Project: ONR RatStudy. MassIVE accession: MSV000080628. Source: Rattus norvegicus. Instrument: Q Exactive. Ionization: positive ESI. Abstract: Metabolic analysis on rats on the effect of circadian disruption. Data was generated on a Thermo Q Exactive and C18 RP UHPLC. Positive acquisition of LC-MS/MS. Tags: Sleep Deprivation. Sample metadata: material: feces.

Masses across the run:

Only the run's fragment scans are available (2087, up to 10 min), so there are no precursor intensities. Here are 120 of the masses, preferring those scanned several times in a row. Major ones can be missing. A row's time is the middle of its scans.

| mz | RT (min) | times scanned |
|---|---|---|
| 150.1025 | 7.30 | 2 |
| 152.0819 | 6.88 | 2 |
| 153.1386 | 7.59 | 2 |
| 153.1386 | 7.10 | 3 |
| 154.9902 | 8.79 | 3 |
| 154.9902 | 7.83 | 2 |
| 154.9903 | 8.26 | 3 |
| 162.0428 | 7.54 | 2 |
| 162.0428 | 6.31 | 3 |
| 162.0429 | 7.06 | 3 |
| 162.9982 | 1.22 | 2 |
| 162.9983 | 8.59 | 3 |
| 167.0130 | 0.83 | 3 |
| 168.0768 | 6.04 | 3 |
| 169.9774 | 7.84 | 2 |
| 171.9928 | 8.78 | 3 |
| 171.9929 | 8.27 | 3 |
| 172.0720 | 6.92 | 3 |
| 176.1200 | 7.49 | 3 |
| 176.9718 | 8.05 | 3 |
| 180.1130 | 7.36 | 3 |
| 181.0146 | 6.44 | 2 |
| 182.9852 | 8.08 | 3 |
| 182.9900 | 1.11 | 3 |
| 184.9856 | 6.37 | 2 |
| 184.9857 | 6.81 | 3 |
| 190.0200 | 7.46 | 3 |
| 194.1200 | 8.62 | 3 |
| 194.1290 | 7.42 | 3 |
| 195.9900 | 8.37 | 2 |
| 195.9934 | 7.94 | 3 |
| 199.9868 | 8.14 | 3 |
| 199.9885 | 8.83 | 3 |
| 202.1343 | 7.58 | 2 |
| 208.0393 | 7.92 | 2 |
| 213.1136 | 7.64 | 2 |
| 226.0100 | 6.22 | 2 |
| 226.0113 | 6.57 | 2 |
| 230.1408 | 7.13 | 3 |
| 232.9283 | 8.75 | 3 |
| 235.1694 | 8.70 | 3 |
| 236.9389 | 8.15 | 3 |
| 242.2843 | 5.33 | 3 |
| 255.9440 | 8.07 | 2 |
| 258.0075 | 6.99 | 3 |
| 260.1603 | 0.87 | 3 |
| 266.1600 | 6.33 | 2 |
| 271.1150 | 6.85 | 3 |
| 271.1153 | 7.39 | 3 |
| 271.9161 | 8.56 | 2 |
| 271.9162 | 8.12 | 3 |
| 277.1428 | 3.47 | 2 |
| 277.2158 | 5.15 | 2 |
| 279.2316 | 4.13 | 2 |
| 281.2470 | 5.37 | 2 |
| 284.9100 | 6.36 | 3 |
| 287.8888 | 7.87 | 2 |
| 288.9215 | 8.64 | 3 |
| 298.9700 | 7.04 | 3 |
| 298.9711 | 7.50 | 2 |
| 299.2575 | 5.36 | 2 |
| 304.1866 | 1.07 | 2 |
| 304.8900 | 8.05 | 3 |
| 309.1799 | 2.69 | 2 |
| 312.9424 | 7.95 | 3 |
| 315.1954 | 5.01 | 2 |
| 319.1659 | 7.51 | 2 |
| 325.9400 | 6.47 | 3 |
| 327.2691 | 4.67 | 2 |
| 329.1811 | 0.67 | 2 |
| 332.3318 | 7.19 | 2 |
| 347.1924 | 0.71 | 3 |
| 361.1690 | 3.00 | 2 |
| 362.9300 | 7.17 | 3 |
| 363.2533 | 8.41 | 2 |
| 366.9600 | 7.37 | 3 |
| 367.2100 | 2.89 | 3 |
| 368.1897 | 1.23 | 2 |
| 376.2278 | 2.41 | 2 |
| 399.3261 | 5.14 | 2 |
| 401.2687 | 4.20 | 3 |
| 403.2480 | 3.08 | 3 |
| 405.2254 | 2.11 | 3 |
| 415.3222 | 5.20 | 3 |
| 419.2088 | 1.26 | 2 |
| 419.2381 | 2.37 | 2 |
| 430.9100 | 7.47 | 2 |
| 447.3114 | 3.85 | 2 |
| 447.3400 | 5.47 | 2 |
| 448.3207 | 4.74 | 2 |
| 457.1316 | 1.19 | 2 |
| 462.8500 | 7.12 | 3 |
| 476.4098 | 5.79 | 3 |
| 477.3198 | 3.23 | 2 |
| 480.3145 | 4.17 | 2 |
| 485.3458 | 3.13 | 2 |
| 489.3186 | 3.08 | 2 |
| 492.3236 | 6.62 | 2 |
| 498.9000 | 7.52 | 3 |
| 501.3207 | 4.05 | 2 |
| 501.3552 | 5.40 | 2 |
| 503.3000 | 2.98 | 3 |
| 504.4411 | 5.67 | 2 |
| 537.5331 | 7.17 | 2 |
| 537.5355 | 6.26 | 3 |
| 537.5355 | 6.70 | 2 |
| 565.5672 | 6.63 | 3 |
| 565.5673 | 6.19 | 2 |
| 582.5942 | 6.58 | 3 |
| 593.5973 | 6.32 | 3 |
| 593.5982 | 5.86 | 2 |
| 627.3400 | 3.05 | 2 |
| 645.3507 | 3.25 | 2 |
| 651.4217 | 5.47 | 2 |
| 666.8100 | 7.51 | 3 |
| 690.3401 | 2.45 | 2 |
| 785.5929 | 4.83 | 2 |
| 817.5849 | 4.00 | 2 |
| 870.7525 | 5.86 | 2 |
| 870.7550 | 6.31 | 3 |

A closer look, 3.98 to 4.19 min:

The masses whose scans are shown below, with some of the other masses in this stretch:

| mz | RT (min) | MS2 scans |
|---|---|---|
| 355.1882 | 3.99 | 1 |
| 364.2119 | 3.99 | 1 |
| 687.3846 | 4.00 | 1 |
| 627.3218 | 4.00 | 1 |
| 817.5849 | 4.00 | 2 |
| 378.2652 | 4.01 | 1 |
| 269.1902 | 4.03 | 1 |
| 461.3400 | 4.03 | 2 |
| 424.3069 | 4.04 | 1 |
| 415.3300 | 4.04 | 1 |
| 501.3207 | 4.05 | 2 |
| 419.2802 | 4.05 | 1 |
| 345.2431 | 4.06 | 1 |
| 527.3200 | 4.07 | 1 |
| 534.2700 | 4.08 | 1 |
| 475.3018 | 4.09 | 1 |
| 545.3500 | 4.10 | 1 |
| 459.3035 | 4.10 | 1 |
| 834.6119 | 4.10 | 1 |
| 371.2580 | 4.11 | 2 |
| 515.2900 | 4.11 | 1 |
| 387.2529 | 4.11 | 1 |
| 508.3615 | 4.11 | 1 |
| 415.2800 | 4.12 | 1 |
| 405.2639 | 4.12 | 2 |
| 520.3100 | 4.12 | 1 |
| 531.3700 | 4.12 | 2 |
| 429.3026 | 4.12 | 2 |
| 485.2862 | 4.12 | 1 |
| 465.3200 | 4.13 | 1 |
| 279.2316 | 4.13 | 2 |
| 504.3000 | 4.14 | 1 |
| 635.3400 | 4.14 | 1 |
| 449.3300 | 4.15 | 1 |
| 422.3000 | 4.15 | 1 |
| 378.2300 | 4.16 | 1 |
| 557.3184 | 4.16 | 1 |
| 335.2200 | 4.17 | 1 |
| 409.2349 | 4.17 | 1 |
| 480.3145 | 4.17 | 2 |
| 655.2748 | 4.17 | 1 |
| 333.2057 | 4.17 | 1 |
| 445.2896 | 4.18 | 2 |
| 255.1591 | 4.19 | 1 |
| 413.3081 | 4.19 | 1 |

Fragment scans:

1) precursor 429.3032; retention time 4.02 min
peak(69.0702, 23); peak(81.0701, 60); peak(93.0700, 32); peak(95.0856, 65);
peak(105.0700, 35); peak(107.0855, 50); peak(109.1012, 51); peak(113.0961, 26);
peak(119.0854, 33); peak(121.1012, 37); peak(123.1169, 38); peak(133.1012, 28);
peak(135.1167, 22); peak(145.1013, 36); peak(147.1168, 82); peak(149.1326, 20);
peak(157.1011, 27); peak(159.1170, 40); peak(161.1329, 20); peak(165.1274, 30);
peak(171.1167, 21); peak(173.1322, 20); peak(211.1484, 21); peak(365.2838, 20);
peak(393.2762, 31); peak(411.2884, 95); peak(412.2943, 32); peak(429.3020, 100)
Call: Assigned product ions: 411.2884 C27H39O3+, 147.1168 C11H15+, 95.0856 C7H11+, 81.0701 C6H9+. The ion is C27H41O4+. (p = 1.00)

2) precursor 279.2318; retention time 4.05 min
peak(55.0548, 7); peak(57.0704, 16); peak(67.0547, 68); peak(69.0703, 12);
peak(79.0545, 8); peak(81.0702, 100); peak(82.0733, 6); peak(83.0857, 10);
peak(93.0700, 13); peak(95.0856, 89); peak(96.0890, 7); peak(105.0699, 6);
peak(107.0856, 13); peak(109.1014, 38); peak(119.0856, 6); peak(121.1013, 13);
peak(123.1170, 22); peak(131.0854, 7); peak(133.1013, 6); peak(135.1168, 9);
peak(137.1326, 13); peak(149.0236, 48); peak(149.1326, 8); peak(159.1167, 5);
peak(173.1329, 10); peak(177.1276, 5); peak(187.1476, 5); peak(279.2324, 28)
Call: Fragments: 109.1014 C8H13+, 95.0856 C7H11+, 81.0702 C6H9+, 67.0547 C5H7+. The ion is C18H31O2+. (p = 1.00) Likely class: Fatty Acyls.

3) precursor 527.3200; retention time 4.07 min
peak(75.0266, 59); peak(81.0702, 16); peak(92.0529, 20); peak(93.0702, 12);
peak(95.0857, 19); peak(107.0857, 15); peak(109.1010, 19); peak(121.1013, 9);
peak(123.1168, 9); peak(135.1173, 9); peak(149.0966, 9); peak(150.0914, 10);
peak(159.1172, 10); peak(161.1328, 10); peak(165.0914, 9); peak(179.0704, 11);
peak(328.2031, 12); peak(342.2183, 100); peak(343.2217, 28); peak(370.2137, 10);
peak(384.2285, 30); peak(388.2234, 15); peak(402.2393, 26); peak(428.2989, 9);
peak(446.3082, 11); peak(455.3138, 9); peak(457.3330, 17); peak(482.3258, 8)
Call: Fragments with one fitting formula: 109.1010 C8H13+, 107.0857 C8H11+, 95.0857 C7H11+, 93.0702 C7H9+, 81.0702 C6H9+.

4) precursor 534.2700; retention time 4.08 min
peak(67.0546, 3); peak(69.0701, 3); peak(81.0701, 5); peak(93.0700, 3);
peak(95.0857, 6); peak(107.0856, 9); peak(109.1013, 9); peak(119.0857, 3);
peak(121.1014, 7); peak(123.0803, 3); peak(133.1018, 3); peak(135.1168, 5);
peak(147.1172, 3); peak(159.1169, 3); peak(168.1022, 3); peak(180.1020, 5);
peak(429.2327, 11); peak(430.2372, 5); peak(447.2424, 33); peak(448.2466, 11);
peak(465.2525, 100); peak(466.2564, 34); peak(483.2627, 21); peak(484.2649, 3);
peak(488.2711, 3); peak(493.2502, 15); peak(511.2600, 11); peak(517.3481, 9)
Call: Ranked ion formulas (unconfirmed): C29H41KN3O4+, score 0.42. Fragments with one fitting formula: 121.1014 C9H13+, 109.1013 C8H13+, 107.0856 C8H11+, 95.0857 C7H11+, 81.0701 C6H9+.

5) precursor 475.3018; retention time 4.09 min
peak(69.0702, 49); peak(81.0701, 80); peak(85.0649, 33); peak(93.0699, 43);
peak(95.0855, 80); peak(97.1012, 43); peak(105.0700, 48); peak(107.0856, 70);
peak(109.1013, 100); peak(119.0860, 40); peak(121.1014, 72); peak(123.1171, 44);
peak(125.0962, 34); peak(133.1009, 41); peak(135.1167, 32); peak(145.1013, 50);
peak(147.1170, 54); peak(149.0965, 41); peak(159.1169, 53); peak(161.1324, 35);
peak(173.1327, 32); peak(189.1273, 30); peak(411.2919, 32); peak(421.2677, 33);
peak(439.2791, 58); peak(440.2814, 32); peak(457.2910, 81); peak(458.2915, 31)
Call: Ion formula probably C28H43O6+. A better scan would help confirm this. (p = 0.75)

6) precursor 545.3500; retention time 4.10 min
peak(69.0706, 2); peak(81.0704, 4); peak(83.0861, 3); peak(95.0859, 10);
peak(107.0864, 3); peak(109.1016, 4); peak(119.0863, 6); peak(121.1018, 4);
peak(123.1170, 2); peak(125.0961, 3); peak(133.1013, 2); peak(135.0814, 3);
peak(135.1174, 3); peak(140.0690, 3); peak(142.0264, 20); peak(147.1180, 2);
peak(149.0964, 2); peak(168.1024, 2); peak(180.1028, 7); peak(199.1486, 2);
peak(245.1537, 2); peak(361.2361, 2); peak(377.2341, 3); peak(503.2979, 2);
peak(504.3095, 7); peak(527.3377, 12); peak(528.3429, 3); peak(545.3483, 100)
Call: Ion formula probably C32H49O7+. A better scan would help confirm this. (p = 0.69)

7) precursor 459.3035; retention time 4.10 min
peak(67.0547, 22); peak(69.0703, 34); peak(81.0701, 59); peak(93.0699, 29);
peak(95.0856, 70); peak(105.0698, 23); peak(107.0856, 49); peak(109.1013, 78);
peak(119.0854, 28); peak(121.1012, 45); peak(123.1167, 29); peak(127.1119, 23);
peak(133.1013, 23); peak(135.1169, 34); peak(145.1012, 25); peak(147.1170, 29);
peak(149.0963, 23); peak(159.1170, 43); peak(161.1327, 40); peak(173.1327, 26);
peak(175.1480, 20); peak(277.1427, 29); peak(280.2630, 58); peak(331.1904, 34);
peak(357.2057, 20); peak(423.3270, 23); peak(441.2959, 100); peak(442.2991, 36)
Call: Ranked ion formulas (unconfirmed): C23H43N2O7+, score 0.21. Losses from the precursor: HCl to 423.3270. Fragments with one fitting formula: 121.1012 C9H13+, 109.1013 C8H13+, 107.0856 C8H11+, 95.0856 C7H11+, 81.0701 C6H9+.

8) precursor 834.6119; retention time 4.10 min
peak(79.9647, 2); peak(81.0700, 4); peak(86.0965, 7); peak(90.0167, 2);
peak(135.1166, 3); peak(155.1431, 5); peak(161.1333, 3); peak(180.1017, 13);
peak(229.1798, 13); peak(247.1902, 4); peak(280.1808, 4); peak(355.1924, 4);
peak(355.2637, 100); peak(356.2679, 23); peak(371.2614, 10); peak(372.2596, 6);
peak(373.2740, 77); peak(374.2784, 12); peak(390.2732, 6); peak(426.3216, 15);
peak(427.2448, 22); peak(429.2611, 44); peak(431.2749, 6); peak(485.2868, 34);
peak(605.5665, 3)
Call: Assigned ions: 427.2448 C33H31+, 426.3216 C24H44NO5+, 373.2740 C24H37O3+, 355.2637 C24H35O2+, 229.1798 C13H25O3+, 180.1017 C10H14NO2+. Ion formula probably C48H84NO10+. (p = 0.53)

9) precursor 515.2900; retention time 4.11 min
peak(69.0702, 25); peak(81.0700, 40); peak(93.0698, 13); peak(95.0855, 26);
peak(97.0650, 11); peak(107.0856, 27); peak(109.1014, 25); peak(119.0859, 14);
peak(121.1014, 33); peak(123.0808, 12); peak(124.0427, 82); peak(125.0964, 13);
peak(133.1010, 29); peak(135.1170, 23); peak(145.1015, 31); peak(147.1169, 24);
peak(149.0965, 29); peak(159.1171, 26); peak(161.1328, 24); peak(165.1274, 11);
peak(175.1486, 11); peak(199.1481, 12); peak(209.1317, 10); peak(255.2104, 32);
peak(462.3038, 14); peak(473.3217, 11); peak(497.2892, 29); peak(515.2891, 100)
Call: Fragments with one fitting formula: 145.1015 C11H13+, 133.1010 C10H13+, 121.1014 C9H13+, 107.0856 C8H11+, 81.0700 C6H9+.

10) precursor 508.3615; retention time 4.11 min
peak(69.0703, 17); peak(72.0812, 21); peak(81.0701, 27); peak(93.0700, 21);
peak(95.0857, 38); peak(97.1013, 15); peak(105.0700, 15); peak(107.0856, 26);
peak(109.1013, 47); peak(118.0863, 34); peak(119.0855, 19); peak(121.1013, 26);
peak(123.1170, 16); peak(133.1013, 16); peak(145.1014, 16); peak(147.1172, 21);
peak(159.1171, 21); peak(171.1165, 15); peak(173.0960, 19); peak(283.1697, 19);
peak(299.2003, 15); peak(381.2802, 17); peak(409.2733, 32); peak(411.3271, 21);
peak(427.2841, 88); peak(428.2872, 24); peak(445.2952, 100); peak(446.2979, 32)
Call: Fragment formulas: 445.2952 C27H41O5+, 427.2841 C27H39O4+. Ion formula probably C29H50NO6+. (p = 0.77)

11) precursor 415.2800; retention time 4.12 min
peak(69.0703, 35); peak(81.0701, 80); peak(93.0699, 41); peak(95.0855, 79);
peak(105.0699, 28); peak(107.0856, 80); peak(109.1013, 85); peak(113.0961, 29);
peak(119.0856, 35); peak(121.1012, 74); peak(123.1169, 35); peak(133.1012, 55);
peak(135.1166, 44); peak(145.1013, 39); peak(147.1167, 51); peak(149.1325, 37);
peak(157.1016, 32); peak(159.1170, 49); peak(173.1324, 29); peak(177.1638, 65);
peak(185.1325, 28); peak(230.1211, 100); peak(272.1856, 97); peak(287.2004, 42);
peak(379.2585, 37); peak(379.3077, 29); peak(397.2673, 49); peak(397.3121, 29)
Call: Fragments: 109.1013 C8H13+, 107.0856 C8H11+. The ion is C24H40NaO4+. (p = 1.00) Likely class: Steroids and steroid derivatives.

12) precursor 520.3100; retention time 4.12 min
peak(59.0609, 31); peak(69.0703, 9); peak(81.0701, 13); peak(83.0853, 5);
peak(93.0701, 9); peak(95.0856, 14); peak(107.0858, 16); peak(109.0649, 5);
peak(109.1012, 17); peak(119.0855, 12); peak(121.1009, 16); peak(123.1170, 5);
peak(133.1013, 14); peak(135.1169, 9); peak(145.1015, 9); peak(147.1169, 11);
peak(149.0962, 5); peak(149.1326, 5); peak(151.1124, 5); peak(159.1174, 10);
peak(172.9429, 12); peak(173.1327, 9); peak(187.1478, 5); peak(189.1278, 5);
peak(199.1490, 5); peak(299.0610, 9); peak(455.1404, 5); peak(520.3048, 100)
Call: Fragments with one fitting formula: 133.1013 C10H13+, 121.1009 C9H13+, 109.1012 C8H13+, 107.0858 C8H11+, 59.0609 C2H7N2+.

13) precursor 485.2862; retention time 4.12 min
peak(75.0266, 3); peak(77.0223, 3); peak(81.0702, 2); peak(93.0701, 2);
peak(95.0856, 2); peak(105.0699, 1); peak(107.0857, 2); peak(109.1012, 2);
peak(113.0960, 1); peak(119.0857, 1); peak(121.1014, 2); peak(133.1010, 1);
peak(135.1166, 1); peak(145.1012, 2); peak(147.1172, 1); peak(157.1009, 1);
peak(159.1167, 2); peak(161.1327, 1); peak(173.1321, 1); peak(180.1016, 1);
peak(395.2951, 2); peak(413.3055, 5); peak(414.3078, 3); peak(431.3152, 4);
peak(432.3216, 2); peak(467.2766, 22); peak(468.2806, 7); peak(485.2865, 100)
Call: Likely formula C27H42O6 ([M+Na]+, ion C27H42NaO6+). A better scan would help confirm this. (p = 0.80)

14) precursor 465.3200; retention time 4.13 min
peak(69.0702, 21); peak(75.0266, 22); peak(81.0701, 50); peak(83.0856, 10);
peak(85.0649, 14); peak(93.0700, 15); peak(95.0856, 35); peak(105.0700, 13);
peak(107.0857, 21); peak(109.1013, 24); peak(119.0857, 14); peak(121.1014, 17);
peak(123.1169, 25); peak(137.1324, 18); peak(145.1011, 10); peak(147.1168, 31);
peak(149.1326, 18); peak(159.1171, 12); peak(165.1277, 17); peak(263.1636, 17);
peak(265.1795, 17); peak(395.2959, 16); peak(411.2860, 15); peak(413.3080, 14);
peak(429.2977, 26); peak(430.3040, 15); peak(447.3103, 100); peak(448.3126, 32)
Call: Ion formula probably C27H45O6+. A better scan would help confirm this. (p = 0.75)

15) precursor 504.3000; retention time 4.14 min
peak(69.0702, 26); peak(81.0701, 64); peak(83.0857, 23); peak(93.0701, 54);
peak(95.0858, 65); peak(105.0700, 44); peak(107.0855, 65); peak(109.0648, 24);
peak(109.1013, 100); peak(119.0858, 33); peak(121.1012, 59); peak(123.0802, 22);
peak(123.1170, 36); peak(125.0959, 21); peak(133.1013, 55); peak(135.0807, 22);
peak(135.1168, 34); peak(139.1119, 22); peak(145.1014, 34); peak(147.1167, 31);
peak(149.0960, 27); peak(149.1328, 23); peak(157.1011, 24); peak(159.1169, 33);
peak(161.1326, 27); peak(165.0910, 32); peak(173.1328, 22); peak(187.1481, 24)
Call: Ranked ion formulas (unconfirmed): C25H46NO7S+, score 0.26. Fragments with one fitting formula: 121.1012 C9H13+, 109.1013 C8H13+, 107.0855 C8H11+, 95.0858 C7H11+, 81.0701 C6H9+.

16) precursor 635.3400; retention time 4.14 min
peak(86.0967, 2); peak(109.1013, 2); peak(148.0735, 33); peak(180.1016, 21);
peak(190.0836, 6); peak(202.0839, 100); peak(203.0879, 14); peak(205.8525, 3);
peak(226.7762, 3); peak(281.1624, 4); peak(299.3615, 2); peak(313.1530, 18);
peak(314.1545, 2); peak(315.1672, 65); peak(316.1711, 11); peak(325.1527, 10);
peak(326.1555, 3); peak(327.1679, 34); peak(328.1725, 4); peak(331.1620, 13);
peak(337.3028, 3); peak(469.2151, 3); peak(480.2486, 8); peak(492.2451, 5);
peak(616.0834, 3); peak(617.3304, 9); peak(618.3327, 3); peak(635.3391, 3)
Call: Fragment formulas: 202.0839 C10H13NNaO2+, 148.0735 C7H11NNaO+. Ion formula probably C33H48N4NaO7+. (p = 0.69)

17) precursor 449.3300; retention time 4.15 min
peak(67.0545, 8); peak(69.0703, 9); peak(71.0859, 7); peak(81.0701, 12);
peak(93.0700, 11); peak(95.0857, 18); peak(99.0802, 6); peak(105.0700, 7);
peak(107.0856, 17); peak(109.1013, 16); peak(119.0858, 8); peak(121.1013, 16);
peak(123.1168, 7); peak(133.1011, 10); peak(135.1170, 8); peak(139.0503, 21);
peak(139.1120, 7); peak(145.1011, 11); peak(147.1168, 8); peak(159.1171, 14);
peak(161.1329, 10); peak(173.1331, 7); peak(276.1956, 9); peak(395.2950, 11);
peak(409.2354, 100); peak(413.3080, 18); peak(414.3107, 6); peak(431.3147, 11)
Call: Losses from the precursor: 2 H2O to 413.3080. Fragments with one fitting formula: 159.1171 C12H15+, 121.1013 C9H13+, 109.1013 C8H13+, 107.0856 C8H11+, 95.0857 C7H11+.

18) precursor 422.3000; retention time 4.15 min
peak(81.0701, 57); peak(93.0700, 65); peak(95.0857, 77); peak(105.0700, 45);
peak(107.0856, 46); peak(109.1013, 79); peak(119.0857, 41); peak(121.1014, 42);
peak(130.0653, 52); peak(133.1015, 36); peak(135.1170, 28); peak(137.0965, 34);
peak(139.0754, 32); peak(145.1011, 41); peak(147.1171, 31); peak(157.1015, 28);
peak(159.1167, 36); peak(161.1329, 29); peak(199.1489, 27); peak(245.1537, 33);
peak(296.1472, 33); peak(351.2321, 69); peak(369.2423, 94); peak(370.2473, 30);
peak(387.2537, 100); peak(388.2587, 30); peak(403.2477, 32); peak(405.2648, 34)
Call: Ranked ion formulas (unconfirmed): C23H40N3O4+, score 0.12. Fragments with one fitting formula: 130.0653 C9H8N+, 109.1013 C8H13+, 95.0857 C7H11+, 93.0700 C7H9+, 81.0701 C6H9+.

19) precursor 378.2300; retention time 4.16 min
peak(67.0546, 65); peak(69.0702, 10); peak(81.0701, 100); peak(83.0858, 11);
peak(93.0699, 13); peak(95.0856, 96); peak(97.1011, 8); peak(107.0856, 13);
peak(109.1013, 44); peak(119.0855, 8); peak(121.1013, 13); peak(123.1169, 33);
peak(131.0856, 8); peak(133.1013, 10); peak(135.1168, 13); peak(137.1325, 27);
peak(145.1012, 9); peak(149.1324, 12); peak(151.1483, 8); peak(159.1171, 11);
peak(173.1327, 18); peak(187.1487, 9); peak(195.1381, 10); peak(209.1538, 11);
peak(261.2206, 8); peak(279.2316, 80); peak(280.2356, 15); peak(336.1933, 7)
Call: Assigned product ions: 95.0856 C7H11+, 81.0701 C6H9+. Likely formula C18H32O5S ([M+NH4]+, ion C18H36NO5S+). (p = 0.81)

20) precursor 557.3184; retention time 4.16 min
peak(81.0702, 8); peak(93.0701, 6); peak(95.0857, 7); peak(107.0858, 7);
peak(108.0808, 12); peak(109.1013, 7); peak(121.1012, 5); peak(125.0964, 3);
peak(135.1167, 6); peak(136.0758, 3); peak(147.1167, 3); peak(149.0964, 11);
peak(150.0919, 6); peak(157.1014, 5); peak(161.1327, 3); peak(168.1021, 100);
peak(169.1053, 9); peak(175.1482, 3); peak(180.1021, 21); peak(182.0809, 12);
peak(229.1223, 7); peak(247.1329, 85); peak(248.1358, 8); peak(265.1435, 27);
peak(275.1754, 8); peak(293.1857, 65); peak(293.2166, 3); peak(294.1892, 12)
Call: Fragments with one fitting formula: 109.1013 C8H13+, 108.0808 C7H10N+, 107.0858 C8H11+, 95.0857 C7H11+, 81.0702 C6H9+.

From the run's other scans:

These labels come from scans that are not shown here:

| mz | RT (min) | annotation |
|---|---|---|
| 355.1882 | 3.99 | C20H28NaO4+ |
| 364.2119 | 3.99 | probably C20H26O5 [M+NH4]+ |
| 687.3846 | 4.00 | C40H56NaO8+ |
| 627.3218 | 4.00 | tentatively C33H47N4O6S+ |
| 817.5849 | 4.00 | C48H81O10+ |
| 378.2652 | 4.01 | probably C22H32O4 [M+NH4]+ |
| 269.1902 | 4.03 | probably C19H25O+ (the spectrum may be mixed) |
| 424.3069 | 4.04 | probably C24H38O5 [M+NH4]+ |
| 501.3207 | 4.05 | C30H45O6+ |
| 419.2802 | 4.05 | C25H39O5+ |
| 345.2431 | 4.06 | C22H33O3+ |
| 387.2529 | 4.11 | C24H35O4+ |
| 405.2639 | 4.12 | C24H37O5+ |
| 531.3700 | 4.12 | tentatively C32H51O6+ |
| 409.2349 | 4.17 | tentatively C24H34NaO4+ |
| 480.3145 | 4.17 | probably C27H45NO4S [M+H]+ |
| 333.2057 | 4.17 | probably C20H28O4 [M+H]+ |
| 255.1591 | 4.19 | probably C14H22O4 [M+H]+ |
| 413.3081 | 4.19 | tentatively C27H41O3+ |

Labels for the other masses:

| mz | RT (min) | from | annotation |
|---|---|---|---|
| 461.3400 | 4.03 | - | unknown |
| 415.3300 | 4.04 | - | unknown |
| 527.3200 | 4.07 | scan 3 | unknown |
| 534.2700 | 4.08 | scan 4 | unknown |
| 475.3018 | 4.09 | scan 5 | tentatively C28H43O6+ |
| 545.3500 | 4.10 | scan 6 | tentatively C32H49O7+ |
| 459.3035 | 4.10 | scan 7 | unknown |
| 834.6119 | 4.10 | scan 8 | tentatively C48H84NO10+ |
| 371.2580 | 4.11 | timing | probably [M+H-2H2O]+ of the molecule that gives 424.3069 (C24H38O5) |
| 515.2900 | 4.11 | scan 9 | unknown |
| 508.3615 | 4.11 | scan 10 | tentatively C29H50NO6+ |
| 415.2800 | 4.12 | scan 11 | C24H40NaO4+ |
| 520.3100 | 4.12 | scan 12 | unknown |
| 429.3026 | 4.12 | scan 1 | C27H41O4+ |
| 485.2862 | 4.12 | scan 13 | probably C27H42O6 [M+Na]+ |
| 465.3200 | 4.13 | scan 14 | tentatively C27H45O6+ |
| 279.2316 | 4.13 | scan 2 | C18H31O2+ |
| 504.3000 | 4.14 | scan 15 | unknown |
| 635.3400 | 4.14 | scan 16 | tentatively C33H48N4NaO7+ |
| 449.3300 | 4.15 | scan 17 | unknown |
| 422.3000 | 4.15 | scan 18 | unknown |
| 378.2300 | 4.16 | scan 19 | probably C18H32O5S [M+NH4]+ |
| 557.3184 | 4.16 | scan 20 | unknown |
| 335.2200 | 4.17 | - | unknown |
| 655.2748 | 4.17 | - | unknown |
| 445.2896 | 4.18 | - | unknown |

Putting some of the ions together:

- At 4.04 min, 2 masses probably come from one molecule, C24H38O5: 424.3069 [M+NH4]+ and 371.2580 [M+H-2H2O]+.